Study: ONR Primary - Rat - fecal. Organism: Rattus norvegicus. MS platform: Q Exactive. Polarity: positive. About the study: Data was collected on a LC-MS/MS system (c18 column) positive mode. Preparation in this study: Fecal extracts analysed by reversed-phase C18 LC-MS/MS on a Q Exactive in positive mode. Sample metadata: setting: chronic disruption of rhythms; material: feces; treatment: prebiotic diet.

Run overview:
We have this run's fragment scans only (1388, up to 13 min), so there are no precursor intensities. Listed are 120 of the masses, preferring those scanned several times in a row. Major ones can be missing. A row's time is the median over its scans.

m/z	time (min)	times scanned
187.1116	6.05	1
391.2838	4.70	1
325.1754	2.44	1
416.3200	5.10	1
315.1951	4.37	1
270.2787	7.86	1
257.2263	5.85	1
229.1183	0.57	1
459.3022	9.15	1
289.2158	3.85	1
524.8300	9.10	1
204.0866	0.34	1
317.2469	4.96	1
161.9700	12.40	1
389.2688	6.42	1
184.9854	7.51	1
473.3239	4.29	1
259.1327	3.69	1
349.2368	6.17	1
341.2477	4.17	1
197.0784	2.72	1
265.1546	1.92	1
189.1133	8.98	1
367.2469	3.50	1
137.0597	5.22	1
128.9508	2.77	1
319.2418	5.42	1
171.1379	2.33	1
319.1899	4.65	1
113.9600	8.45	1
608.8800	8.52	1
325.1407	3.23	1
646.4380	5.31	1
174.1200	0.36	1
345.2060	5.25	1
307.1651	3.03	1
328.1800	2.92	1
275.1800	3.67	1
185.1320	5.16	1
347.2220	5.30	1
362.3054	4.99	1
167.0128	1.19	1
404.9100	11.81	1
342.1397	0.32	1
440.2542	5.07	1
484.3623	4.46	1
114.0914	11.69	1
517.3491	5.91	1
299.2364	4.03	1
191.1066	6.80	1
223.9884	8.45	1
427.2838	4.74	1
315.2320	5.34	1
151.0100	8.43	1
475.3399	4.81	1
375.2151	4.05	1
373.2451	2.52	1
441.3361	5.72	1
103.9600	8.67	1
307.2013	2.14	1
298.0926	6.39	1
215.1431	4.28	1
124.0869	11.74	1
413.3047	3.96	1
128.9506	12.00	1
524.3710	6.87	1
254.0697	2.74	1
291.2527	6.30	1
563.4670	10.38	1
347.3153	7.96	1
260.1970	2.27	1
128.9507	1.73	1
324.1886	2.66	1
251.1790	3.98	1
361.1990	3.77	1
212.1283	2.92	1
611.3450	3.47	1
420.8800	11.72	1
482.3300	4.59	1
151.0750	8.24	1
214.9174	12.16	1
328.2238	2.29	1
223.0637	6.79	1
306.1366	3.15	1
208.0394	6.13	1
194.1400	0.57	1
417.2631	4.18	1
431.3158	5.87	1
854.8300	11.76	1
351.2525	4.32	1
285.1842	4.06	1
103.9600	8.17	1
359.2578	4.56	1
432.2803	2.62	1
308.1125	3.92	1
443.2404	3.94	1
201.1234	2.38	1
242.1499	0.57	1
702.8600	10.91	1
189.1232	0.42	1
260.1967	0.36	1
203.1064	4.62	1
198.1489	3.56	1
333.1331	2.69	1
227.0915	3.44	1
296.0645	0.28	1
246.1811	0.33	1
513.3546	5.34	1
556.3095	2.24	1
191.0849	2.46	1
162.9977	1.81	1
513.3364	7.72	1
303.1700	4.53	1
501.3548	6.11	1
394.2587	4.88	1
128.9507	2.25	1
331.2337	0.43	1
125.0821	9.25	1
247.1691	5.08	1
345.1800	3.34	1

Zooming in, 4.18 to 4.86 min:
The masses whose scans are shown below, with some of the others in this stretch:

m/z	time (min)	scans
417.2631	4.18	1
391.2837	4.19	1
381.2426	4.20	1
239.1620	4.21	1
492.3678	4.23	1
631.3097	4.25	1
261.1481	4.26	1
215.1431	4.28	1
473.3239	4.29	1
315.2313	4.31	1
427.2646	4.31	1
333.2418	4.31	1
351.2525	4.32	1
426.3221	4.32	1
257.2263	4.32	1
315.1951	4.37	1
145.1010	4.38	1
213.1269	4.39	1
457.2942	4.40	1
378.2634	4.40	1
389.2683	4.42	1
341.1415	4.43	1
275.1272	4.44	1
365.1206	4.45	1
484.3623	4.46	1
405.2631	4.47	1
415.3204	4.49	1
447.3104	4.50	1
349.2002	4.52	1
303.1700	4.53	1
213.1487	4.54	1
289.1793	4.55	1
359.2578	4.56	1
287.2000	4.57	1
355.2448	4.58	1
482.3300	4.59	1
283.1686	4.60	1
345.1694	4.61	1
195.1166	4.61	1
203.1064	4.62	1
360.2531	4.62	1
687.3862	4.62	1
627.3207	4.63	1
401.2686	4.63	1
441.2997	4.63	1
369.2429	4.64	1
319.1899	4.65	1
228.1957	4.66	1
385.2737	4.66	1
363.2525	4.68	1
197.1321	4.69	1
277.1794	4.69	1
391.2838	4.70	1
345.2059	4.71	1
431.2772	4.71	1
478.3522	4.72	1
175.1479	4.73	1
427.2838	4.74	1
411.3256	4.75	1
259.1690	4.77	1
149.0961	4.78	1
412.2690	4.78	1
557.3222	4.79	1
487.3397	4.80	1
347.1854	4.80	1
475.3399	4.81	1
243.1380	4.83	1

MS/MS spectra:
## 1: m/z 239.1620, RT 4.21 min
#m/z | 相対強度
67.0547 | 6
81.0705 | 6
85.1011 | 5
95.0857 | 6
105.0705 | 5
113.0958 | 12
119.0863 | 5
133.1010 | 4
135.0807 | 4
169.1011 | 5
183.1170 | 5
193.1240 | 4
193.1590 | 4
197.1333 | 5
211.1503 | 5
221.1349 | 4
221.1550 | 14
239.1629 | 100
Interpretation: Low-mass fragments fit 85.1011 C6H13+.

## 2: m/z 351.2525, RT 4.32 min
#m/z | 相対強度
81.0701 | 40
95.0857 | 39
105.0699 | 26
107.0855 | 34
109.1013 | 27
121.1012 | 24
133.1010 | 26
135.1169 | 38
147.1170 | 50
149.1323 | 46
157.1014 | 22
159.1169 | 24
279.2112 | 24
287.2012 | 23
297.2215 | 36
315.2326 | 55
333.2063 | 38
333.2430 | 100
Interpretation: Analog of Alfaxalone (CC(=O)C1CCC2C3CCC4CC(O)CCC4(C)C3C(=O)CC12C); mass difference +18.0106, +H2O. That gives C21H35O4+. The formula is firmer than the structure.
Peaks: m/z 333.2430 C21H33O3+ loss of H2O | m/z 315.2326 C21H31O2+ loss of 2 H2O | m/z 297.2215 C21H29O+ loss of 3 H2O | m/z 279.2112 C21H27+ | m/z 159.1169 C12H15+ | m/z 157.1014 C12H13+ | m/z 149.1323 C11H17+ | m/z 147.1170 C11H15+ | m/z 135.1169 C10H15+ | m/z 133.1010 C10H13+ | m/z 121.1012 C9H13+ | m/z 109.1013 C8H13+ | m/z 107.0855 C8H11+ | m/z 105.0699 C8H9+ | m/z 95.0857 C7H11+ | m/z 81.0701 C6H9+

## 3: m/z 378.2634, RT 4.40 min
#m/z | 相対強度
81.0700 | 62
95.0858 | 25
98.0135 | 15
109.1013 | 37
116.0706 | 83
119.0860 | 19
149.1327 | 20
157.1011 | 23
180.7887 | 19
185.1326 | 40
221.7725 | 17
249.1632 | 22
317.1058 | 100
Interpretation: Best ion formula, uncertain: C22H36NO4+.
Peaks: m/z 249.1632 C19H21+ | m/z 185.1326 C14H17+ | m/z 157.1011 C12H13+ | m/z 149.1327 C11H17+ | m/z 119.0860 C9H11+ | m/z 116.0706 C5H10NO2+ | m/z 109.1013 C8H13+ | m/z 95.0858 C7H11+ | m/z 81.0700 C6H9+

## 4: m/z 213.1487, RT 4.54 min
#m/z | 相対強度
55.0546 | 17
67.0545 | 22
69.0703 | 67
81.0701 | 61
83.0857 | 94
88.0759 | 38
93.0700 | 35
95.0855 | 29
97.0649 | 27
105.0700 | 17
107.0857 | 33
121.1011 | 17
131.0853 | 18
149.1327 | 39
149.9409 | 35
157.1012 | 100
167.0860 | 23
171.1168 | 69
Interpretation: The ion is C12H21O3+. A better scan would help confirm this.
Peaks: m/z 149.1327 C11H17+ loss of CH2O2 + H2O | m/z 131.0853 C10H11+ | m/z 121.1011 C9H13+ loss of C3H8O3 | m/z 107.0857 C8H11+ | m/z 105.0700 C8H9+ | m/z 97.0649 C6H9O+ | m/z 95.0855 C7H11+ | m/z 93.0700 C7H9+ | m/z 83.0857 C6H11+ | m/z 81.0701 C6H9+ | m/z 69.0703 C5H9+ | m/z 67.0545 C5H7+ | m/z 55.0546 C4H7+

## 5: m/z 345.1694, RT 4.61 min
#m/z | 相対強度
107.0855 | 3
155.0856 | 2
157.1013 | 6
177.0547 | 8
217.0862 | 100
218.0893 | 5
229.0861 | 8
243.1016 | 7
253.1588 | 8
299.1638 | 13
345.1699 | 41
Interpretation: The ion is C20H25O5+. Likely class: Prenol lipids.
Peaks: m/z 345.1699 C20H25O5+ (precursor) | m/z 299.1638 C19H23O3+ loss of CH2O2 | m/z 253.1588 C18H21O+ loss of C2H4O4 | m/z 243.1016 C15H15O3+ | m/z 229.0861 C14H13O3+ | m/z 217.0862 C13H13O3+ | m/z 177.0547 C10H9O3+ | m/z 157.1013 C12H13+

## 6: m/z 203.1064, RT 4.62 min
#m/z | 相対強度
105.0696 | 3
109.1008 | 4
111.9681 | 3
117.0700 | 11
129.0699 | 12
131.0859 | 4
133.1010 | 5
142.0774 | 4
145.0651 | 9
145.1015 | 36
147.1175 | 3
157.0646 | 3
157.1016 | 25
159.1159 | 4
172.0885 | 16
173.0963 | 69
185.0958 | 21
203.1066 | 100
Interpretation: The ion is C13H15O2+.
Peaks: m/z 203.1066 C13H15O2+ (precursor) | m/z 185.0958 C13H13O+ loss of H2O | m/z 173.0963 C12H13O+ loss of CH2O | m/z 172.0885 C12H12O+• | m/z 157.1016 C12H13+ loss of CH2O2 | m/z 157.0646 C11H9O+ loss of C2H6O | m/z 147.1175 C11H15+ loss of C2O2 | m/z 145.1015 C11H13+ loss of C2H2O2 | m/z 145.0651 C10H9O+ loss of C3H6O | m/z 133.1010 C10H13+ loss of C3H2O2 | m/z 131.0859 C10H11+ loss of C3H4O2 | m/z 129.0699 C10H9+ loss of C3H6O2 | m/z 117.0700 C9H9+ loss of C4H6O2 | m/z 105.0696 C8H9+ loss of C5H6O2

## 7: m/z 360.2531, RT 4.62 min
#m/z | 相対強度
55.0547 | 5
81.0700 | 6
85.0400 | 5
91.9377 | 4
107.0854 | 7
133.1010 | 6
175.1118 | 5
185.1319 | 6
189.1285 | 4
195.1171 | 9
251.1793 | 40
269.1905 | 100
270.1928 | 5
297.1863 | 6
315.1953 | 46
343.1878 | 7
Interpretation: The ion is C22H34NO3+.
Peaks: m/z 315.1953 C20H27O3+ loss of C2H7N | m/z 297.1863 C20H25O2+ | m/z 269.1905 C19H25O+ loss of C3H9NO2 | m/z 251.1793 C19H23+ | m/z 195.1171 C15H15+ | m/z 189.1285 C13H17O+ | m/z 185.1319 C14H17+ | m/z 175.1118 C12H15O+ | m/z 133.1010 C10H13+ | m/z 107.0854 C8H11+ | m/z 81.0700 C6H9+ | m/z 55.0547 C4H7+

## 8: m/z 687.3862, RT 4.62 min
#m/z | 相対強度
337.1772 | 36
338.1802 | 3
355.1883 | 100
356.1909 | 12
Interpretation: The ion is C40H56NaO8+.
Peaks: m/z 355.1883 C20H28NaO4+ | m/z 337.1772 C20H26NaO3+

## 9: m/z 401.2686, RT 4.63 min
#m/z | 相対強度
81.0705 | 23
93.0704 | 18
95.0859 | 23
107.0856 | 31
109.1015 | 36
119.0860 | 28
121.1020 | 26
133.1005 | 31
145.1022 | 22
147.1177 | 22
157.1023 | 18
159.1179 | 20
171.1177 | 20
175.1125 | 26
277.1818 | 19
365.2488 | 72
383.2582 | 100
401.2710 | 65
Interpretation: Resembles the [M+H]+ spectrum of 9-acetyl-17-hydroxy-10,14-dimethyl-20-oxahexacyclo[11.9.0.0<2,10>.0<4,9>.0<14, 19>.0<19,21>]docosane (CC(=O)C12CCCCC1CC1C3CC4OC45CC(O)CCC5(C)C3CCC12C, m/z 387.2894); the precursor differs by +O -H2. Likely C25H36O4, observed as [M+H]+. Treat the relationship as a lead only.
Peaks: m/z 401.2710 C25H37O4+ (precursor) | m/z 383.2582 C25H35O3+ loss of H2O | m/z 365.2488 C25H33O2+ loss of 2 H2O | m/z 175.1125 C12H15O+ | m/z 171.1177 C13H15+ | m/z 159.1179 C12H15+ | m/z 157.1023 C12H13+ | m/z 147.1177 C11H15+ | m/z 145.1022 C11H13+ | m/z 133.1005 C10H13+ | m/z 121.1020 C9H13+ | m/z 119.0860 C9H11+ | m/z 109.1015 C8H13+ | m/z 107.0856 C8H11+ | m/z 95.0859 C7H11+ | m/z 93.0704 C7H9+ | m/z 81.0705 C6H9+

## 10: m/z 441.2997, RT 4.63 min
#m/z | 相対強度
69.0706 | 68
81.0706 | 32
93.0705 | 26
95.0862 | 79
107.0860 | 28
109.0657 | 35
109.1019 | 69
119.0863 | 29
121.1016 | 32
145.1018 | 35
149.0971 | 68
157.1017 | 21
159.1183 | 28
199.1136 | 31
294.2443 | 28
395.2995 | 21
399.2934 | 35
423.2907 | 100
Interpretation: The ion is C28H41O4+.
Peaks: m/z 423.2907 C28H39O3+ loss of H2O | m/z 157.1017 C12H13+ | m/z 149.0971 C10H13O+ | m/z 145.1018 C11H13+ | m/z 121.1016 C9H13+ | m/z 119.0863 C9H11+ | m/z 109.1019 C8H13+ | m/z 109.0657 C7H9O+ | m/z 107.0860 C8H11+ | m/z 95.0862 C7H11+ | m/z 93.0705 C7H9+ | m/z 81.0706 C6H9+ | m/z 69.0706 C5H9+

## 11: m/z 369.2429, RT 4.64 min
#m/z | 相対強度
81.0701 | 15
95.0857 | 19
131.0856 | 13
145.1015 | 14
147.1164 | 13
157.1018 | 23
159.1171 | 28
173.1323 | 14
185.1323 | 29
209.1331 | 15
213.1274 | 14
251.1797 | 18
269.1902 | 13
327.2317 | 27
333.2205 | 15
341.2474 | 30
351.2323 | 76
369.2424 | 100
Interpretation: The ion is C24H33O3+. Likely class: Steroids and steroid derivatives.
Peaks: m/z 369.2424 C24H33O3+ (precursor) | m/z 351.2323 C24H31O2+ loss of H2O | m/z 341.2474 C23H33O2+ loss of CO | m/z 333.2205 C24H29O+ loss of 2 H2O | m/z 327.2317 C22H31O2+ loss of C2H2O | m/z 269.1902 C19H25O+ | m/z 251.1797 C19H23+ | m/z 213.1274 C15H17O+ | m/z 209.1331 C16H17+ | m/z 185.1323 C14H17+ | m/z 173.1323 C13H17+ | m/z 159.1171 C12H15+ | m/z 157.1018 C12H13+ | m/z 147.1164 C11H15+ | m/z 145.1015 C11H13+ | m/z 131.0856 C10H11+ | m/z 95.0857 C7H11+ | m/z 81.0701 C6H9+

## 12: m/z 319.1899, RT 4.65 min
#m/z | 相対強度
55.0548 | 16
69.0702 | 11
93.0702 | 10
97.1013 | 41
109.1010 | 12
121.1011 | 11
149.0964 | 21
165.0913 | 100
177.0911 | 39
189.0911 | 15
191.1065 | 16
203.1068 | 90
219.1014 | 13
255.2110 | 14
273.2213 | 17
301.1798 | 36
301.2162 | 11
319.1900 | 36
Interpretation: The ion is C19H27O4+.
Peaks: m/z 319.1900 C19H27O4+ (precursor) | m/z 301.1798 C19H25O3+ loss of H2O | m/z 219.1014 C13H15O3+ | m/z 203.1068 C13H15O2+ | m/z 191.1065 C12H15O2+ | m/z 189.0911 C12H13O2+ | m/z 177.0911 C11H13O2+ | m/z 165.0913 C10H13O2+ | m/z 149.0964 C10H13O+ | m/z 121.1011 C9H13+ | m/z 109.1010 C8H13+ | m/z 97.1013 C7H13+ | m/z 93.0702 C7H9+ | m/z 69.0702 C5H9+ | m/z 55.0548 C4H7+

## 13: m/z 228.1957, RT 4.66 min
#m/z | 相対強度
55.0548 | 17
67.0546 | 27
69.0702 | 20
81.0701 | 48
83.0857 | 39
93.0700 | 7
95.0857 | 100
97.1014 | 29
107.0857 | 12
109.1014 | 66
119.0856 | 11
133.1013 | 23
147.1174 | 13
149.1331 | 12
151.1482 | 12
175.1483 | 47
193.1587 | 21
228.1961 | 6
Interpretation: The ion is C13H26NO2+. Likely class: Fatty Acyls.
Peaks: m/z 228.1961 C13H26NO2+ (precursor) | m/z 193.1587 C13H21O+ loss of H2O + NH3 | m/z 175.1483 C13H19+ loss of 2 H2O + NH3 | m/z 151.1482 C11H19+ loss of C2H7NO2 | m/z 149.1331 C11H17+ | m/z 147.1174 C11H15+ | m/z 133.1013 C10H13+ | m/z 119.0856 C9H11+ | m/z 109.1014 C8H13+ | m/z 107.0857 C8H11+ | m/z 97.1014 C7H13+ | m/z 95.0857 C7H11+ | m/z 93.0700 C7H9+ | m/z 83.0857 C6H11+ | m/z 81.0701 C6H9+ | m/z 69.0702 C5H9+ | m/z 67.0546 C5H7+ | m/z 55.0548 C4H7+

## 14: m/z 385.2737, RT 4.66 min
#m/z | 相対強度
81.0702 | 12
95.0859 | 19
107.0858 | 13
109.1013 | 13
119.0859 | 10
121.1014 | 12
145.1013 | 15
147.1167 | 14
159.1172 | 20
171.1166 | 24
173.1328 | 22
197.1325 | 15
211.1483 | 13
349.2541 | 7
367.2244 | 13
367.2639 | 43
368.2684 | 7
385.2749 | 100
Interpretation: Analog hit: Muricholic acid | CC(CCC(=O)O)C1CCC2C3C(O)C(O)C4CC(O)CCC4(C)C3CCC12C | [M+H-2H2O]+ | delta +12.0000 | +C. Ion formula C25H37O3+. The link is tentative.
Peaks: m/z 385.2749 C25H37O3+ (precursor) | m/z 367.2639 C25H35O2+ loss of H2O | m/z 349.2541 C25H33O+ loss of 2 H2O | m/z 211.1483 C16H19+ | m/z 197.1325 C15H17+ | m/z 173.1328 C13H17+ | m/z 171.1166 C13H15+ | m/z 159.1172 C12H15+ | m/z 147.1167 C11H15+ | m/z 145.1013 C11H13+ | m/z 121.1014 C9H13+ | m/z 119.0859 C9H11+ | m/z 109.1013 C8H13+ | m/z 107.0858 C8H11+ | m/z 95.0859 C7H11+ | m/z 81.0702 C6H9+

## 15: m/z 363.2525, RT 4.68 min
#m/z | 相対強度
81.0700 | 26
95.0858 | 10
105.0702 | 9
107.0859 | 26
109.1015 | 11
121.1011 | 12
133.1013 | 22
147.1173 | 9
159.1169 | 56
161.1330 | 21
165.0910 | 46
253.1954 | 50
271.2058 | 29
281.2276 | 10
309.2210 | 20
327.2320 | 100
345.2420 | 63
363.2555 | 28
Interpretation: Likely formula C22H34O4 ([M+H]+, ion C22H35O4+). Likely class: Steroids and steroid derivatives.
Possible structures (probability): 12% Dinorhyocholic acid, CC(C(=O)O)C1CCC2C3C(O)C(O)C4CC(O)CCC4(C)C3CCC12C as [M+H-H2O]+ | 9% CC1C(=O)OC2CC3C4CCC5CC(O)C(O)CC5(C)C4CCC3(C)C21 as [M+H]+ | 8% CC(C(=O)O)C1CCC2C3CCC4CC(O)CCC4(C)C3C(=O)CC12C as [M+H]+ | 7% Dinoravicholic acid, CC(C(=O)O)C1C(O)CC2C3C(O)CC4CC(O)CCC4(C)C3CCC21C as [M+H-H2O]+ | 64% something else
Peaks: m/z 363.2555 C22H35O4+ (precursor) | m/z 345.2420 C22H33O3+ loss of H2O | m/z 327.2320 C22H31O2+ loss of 2 H2O | m/z 309.2210 C22H29O+ loss of 3 H2O | m/z 281.2276 C21H29+ | m/z 271.2058 C19H27O+ loss of C3H8O3 | m/z 253.1954 C19H25+ | m/z 165.0910 C10H13O2+ | m/z 161.1330 C12H17+ | m/z 159.1169 C12H15+ | m/z 147.1173 C11H15+ | m/z 133.1013 C10H13+ | m/z 121.1011 C9H13+ | m/z 109.1015 C8H13+ | m/z 107.0859 C8H11+ | m/z 105.0702 C8H9+ | m/z 95.0858 C7H11+ | m/z 81.0700 C6H9+

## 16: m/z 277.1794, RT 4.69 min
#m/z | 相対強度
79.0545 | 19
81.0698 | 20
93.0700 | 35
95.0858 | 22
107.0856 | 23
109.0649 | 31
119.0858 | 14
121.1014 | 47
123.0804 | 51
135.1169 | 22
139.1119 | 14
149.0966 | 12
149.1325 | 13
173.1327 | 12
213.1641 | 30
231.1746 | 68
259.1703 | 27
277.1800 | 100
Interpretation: The ion is C17H25O3+.
Peaks: m/z 277.1800 C17H25O3+ (precursor) | m/z 259.1703 C17H23O2+ loss of H2O | m/z 231.1746 C16H23O+ loss of CH2O2 | m/z 213.1641 C16H21+ loss of CH2O2 + H2O | m/z 173.1327 C13H17+ | m/z 149.1325 C11H17+ | m/z 149.0966 C10H13O+ | m/z 139.1119 C9H15O+ | m/z 135.1169 C10H15+ | m/z 123.0804 C8H11O+ | m/z 121.1014 C9H13+ | m/z 119.0858 C9H11+ | m/z 109.0649 C7H9O+ | m/z 107.0856 C8H11+ | m/z 95.0858 C7H11+ | m/z 93.0700 C7H9+ | m/z 81.0698 C6H9+ | m/z 79.0545 C6H7+

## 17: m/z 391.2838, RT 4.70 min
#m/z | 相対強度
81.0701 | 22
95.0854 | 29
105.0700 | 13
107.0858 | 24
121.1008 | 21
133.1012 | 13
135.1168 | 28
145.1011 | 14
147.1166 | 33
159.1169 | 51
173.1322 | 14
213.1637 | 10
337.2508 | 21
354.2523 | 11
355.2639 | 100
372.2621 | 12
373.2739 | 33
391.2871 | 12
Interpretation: The ion is C24H39O4+. Likely class: Steroids and steroid derivatives.
Peaks: m/z 391.2871 C24H39O4+ (precursor) | m/z 373.2739 C24H37O3+ loss of H2O | m/z 355.2639 C24H35O2+ loss of 2 H2O | m/z 213.1637 C16H21+ | m/z 173.1322 C13H17+ | m/z 159.1169 C12H15+ | m/z 147.1166 C11H15+ | m/z 145.1011 C11H13+ | m/z 135.1168 C10H15+ | m/z 133.1012 C10H13+ | m/z 121.1008 C9H13+ | m/z 107.0858 C8H11+ | m/z 105.0700 C8H9+ | m/z 95.0854 C7H11+ | m/z 81.0701 C6H9+

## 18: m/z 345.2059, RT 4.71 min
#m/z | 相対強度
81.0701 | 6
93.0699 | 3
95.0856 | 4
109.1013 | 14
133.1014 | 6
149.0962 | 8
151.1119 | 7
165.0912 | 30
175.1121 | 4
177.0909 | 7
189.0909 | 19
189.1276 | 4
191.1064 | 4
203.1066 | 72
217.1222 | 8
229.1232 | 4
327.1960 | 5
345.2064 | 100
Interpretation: Likely formula C21H28O4 ([M+H]+, ion C21H29O4+).
Possible structures for C21H28O4 [M+H]+ (probability): 15% CC(=CCCC1(C)C=Cc2c(C)c(O)c(C)c(C)c2O1)CCC(=O)O (in silico) | 85% something else
Peaks: m/z 345.2064 C21H29O4+ (precursor) | m/z 327.1960 C21H27O3+ loss of H2O | m/z 229.1232 C15H17O2+ | m/z 217.1222 C14H17O2+ | m/z 203.1066 C13H15O2+ | m/z 191.1064 C12H15O2+ | m/z 189.1276 C13H17O+ | m/z 189.0909 C12H13O2+ | m/z 177.0909 C11H13O2+ | m/z 175.1121 C12H15O+ | m/z 165.0912 C10H13O2+ | m/z 151.1119 C10H15O+ | m/z 149.0962 C10H13O+ | m/z 133.1014 C10H13+ | m/z 109.1013 C8H13+ | m/z 95.0856 C7H11+ | m/z 93.0699 C7H9+ | m/z 81.0701 C6H9+

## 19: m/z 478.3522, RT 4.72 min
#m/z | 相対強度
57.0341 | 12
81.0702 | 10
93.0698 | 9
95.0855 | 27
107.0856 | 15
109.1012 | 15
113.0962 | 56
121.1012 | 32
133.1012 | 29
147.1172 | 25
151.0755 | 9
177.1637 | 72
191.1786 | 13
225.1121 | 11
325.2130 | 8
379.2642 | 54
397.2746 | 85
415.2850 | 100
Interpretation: Likely formula C28H44O5 ([M+NH4]+, ion C28H48NO5+).
Peaks: m/z 415.2850 C26H39O4+ | m/z 397.2746 C26H37O3+ | m/z 379.2642 C26H35O2+ | m/z 225.1121 C12H17O4+ | m/z 177.1637 C13H21+ | m/z 151.0755 C9H11O2+ | m/z 147.1172 C11H15+ | m/z 133.1012 C10H13+ | m/z 121.1012 C9H13+ | m/z 113.0962 C7H13O+ | m/z 109.1012 C8H13+ | m/z 107.0856 C8H11+ | m/z 95.0855 C7H11+ | m/z 93.0698 C7H9+ | m/z 81.0702 C6H9+ | m/z 57.0341 C3H5O+

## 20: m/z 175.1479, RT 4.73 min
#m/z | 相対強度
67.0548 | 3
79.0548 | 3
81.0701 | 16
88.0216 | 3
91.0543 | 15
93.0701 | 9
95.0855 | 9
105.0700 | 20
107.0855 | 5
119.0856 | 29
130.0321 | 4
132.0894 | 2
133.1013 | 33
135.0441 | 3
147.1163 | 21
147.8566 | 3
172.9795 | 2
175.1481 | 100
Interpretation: The ion is C13H19+.
Possible structures for C13H20O [M+H-H2O]+ (probability): 12% 2,5,5-trimethyl-1,3,6,7-tetrahydronaphthalen-2-ol, CC1(O)CC=C2C(=CCCC2(C)C)C1 | 3% CC1=CC2=CC(O)CC(C)(C)C2CC1 (in silico) | 85% something else
Peaks: m/z 175.1481 C13H19+ (precursor) | m/z 147.1163 C11H15+ loss of C2H4 | m/z 133.1013 C10H13+ loss of C3H6 | m/z 119.0856 C9H11+ loss of C4H8 | m/z 107.0855 C8H11+ loss of C5H8 | m/z 105.0700 C8H9+ loss of C5H10 | m/z 95.0855 C7H11+ loss of C6H8 | m/z 93.0701 C7H9+ loss of C6H10 | m/z 91.0543 C7H7+ loss of C6H12 | m/z 81.0701 C6H9+ loss of C7H10 | m/z 79.0548 C6H7+ loss of C7H12 | m/z 67.0548 C5H7+

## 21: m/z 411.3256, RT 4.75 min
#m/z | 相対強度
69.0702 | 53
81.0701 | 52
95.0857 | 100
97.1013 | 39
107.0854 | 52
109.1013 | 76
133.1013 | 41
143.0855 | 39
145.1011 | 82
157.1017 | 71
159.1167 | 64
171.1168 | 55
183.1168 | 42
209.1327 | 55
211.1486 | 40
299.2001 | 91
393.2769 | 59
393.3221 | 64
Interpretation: The ion is C28H43O2+. Likely class: Steroids and steroid derivatives.
Peaks: m/z 299.2001 C20H27O2+ | m/z 211.1486 C16H19+ | m/z 209.1327 C16H17+ | m/z 183.1168 C14H15+ | m/z 171.1168 C13H15+ | m/z 159.1167 C12H15+ | m/z 157.1017 C12H13+ | m/z 145.1011 C11H13+ | m/z 143.0855 C11H11+ | m/z 133.1013 C10H13+ | m/z 109.1013 C8H13+ | m/z 107.0854 C8H11+ | m/z 97.1013 C7H13+ | m/z 95.0857 C7H11+ | m/z 81.0701 C6H9+ | m/z 69.0702 C5H9+

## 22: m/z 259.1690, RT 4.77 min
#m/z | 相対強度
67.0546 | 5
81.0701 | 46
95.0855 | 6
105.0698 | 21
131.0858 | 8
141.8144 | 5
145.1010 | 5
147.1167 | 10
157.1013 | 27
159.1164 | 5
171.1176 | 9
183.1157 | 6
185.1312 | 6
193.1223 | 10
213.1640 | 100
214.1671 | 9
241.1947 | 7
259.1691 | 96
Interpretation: The ion is C17H23O2+.
Peaks: m/z 259.1691 C17H23O2+ (precursor) | m/z 213.1640 C16H21+ loss of CH2O2 | m/z 193.1223 C12H17O2+ loss of C5H6 | m/z 171.1176 C13H15+ loss of C4H8O2 | m/z 159.1164 C12H15+ | m/z 157.1013 C12H13+ | m/z 147.1167 C11H15+ | m/z 145.1010 C11H13+ | m/z 131.0858 C10H11+ | m/z 105.0698 C8H9+ | m/z 95.0855 C7H11+ | m/z 81.0701 C6H9+ | m/z 67.0546 C5H7+

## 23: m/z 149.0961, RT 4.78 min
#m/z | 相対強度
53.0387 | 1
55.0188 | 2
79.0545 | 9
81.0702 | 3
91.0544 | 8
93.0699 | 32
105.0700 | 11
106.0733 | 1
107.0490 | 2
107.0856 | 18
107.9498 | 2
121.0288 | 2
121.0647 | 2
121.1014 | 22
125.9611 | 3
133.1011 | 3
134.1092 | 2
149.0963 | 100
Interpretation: The ion is C10H13O+.
Peaks: m/z 149.0963 C10H13O+ (precursor) | m/z 121.1014 C9H13+ loss of CO | m/z 121.0647 C8H9O+ loss of C2H4 | m/z 107.0856 C8H11+ loss of C2H2O | m/z 107.0490 C7H7O+ loss of C3H6 | m/z 105.0700 C8H9+ loss of C2H4O | m/z 93.0699 C7H9+ loss of C3H4O | m/z 91.0544 C7H7+ loss of C3H6O | m/z 81.0702 C6H9+ loss of C4H4O | m/z 79.0545 C6H7+ loss of C4H6O | m/z 55.0188 C3H3O+ loss of C7H10

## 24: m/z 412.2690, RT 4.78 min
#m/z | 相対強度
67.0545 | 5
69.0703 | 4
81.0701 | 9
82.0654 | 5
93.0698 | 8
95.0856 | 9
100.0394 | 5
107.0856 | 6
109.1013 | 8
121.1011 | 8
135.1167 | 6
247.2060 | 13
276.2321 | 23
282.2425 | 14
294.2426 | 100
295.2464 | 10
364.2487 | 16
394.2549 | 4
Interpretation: The ion is C22H38NO6+.
Peaks: m/z 364.2487 C21H34NO4+ loss of CH4O2 | m/z 294.2426 C18H32NO2+ | m/z 282.2425 C17H32NO2+ | m/z 276.2321 C18H30NO+ | m/z 247.2060 C17H27O+ | m/z 135.1167 C10H15+ | m/z 121.1011 C9H13+ | m/z 109.1013 C8H13+ | m/z 107.0856 C8H11+ | m/z 100.0394 C4H6NO2+ | m/z 95.0856 C7H11+ | m/z 93.0698 C7H9+ | m/z 82.0654 C5H8N+ | m/z 81.0701 C6H9+ | m/z 69.0703 C5H9+ | m/z 67.0545 C5H7+

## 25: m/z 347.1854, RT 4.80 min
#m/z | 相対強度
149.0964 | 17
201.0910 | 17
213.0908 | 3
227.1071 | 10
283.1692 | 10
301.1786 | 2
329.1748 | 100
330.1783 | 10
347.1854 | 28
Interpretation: Likely formula C20H26O5 ([M+H]+, ion C20H27O5+). Likely class: Prenol lipids.
Peaks: m/z 347.1854 C20H27O5+ (precursor) | m/z 329.1748 C20H25O4+ loss of H2O | m/z 283.1692 C19H23O2+ loss of CH2O2 + H2O | m/z 227.1071 C15H15O2+ | m/z 201.0910 C13H13O2+ | m/z 149.0964 C10H13O+

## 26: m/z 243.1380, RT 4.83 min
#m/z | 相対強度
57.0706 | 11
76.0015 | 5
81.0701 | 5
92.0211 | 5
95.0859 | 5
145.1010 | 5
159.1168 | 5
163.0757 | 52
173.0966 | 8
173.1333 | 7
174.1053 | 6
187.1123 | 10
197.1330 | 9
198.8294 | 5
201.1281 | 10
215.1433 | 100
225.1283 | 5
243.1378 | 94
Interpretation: The ion is C16H19O2+.
Peaks: m/z 243.1378 C16H19O2+ (precursor) | m/z 225.1283 C16H17O+ loss of H2O | m/z 215.1433 C15H19O+ loss of CO | m/z 201.1281 C14H17O+ loss of C2H2O | m/z 197.1330 C15H17+ loss of CH2O2 | m/z 187.1123 C13H15O+ loss of C3H4O | m/z 173.1333 C13H17+ loss of C3H2O2 | m/z 173.0966 C12H13O+ loss of C4H6O | m/z 163.0757 C10H11O2+ loss of C6H8 | m/z 159.1168 C12H15+ loss of C4H4O2 | m/z 145.1010 C11H13+ loss of C5H6O2 | m/z 95.0859 C7H11+ | m/z 81.0701 C6H9+ | m/z 57.0706 C4H9+

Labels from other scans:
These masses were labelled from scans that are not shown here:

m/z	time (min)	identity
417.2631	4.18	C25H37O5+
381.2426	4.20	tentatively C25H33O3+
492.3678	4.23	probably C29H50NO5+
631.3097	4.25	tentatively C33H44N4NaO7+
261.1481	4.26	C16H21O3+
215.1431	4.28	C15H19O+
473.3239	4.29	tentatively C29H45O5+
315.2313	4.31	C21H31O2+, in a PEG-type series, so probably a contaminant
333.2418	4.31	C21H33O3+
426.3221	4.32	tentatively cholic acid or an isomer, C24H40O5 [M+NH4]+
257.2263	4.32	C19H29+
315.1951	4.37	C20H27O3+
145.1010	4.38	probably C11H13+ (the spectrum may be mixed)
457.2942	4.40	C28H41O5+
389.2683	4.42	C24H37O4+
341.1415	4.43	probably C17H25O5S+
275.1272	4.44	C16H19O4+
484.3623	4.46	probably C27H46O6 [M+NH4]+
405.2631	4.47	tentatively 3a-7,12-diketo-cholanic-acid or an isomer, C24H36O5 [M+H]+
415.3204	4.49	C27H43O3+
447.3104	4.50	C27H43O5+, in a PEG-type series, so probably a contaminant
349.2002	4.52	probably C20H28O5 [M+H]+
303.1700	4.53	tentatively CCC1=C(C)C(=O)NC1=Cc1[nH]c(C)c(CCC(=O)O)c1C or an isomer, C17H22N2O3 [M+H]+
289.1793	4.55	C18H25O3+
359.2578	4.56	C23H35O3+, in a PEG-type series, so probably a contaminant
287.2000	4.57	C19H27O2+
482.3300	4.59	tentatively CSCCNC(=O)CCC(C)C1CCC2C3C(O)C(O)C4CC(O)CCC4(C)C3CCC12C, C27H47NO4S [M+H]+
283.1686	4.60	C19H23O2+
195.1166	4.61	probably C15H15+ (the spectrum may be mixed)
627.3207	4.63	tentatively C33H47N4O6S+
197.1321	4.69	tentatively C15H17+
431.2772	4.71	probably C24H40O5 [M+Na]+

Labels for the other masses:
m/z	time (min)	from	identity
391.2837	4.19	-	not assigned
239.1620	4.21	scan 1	not assigned
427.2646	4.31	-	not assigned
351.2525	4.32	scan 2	C21H35O4+
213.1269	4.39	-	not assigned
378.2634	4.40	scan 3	tentatively C22H36NO4+
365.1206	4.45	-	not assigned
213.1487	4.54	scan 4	probably C12H21O3+
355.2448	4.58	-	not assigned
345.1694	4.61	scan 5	C20H25O5+
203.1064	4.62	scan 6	C13H15O2+
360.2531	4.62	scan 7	C22H34NO3+
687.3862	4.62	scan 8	C40H56NaO8+
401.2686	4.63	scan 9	probably C25H36O4 [M+H]+
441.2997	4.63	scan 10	C28H41O4+
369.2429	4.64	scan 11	C24H33O3+
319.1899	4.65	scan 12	C19H27O4+
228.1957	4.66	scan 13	C13H26NO2+
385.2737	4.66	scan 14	C25H37O3+
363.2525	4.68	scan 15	probably C22H34O4 [M+H]+
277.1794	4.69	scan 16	C17H25O3+
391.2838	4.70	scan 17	C24H39O4+
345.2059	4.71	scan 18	probably C21H28O4 [M+H]+
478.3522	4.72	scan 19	probably C28H44O5 [M+NH4]+
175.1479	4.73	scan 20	C13H19+
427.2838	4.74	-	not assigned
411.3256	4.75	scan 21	C28H43O2+
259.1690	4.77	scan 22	C17H23O2+
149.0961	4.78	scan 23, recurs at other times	C10H13O+ (perhaps background, or a peak's tail)
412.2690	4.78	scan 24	C22H38NO6+
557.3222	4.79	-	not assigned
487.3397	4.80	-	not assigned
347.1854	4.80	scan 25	probably C20H26O5 [M+H]+
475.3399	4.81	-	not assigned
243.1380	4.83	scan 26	C16H19O2+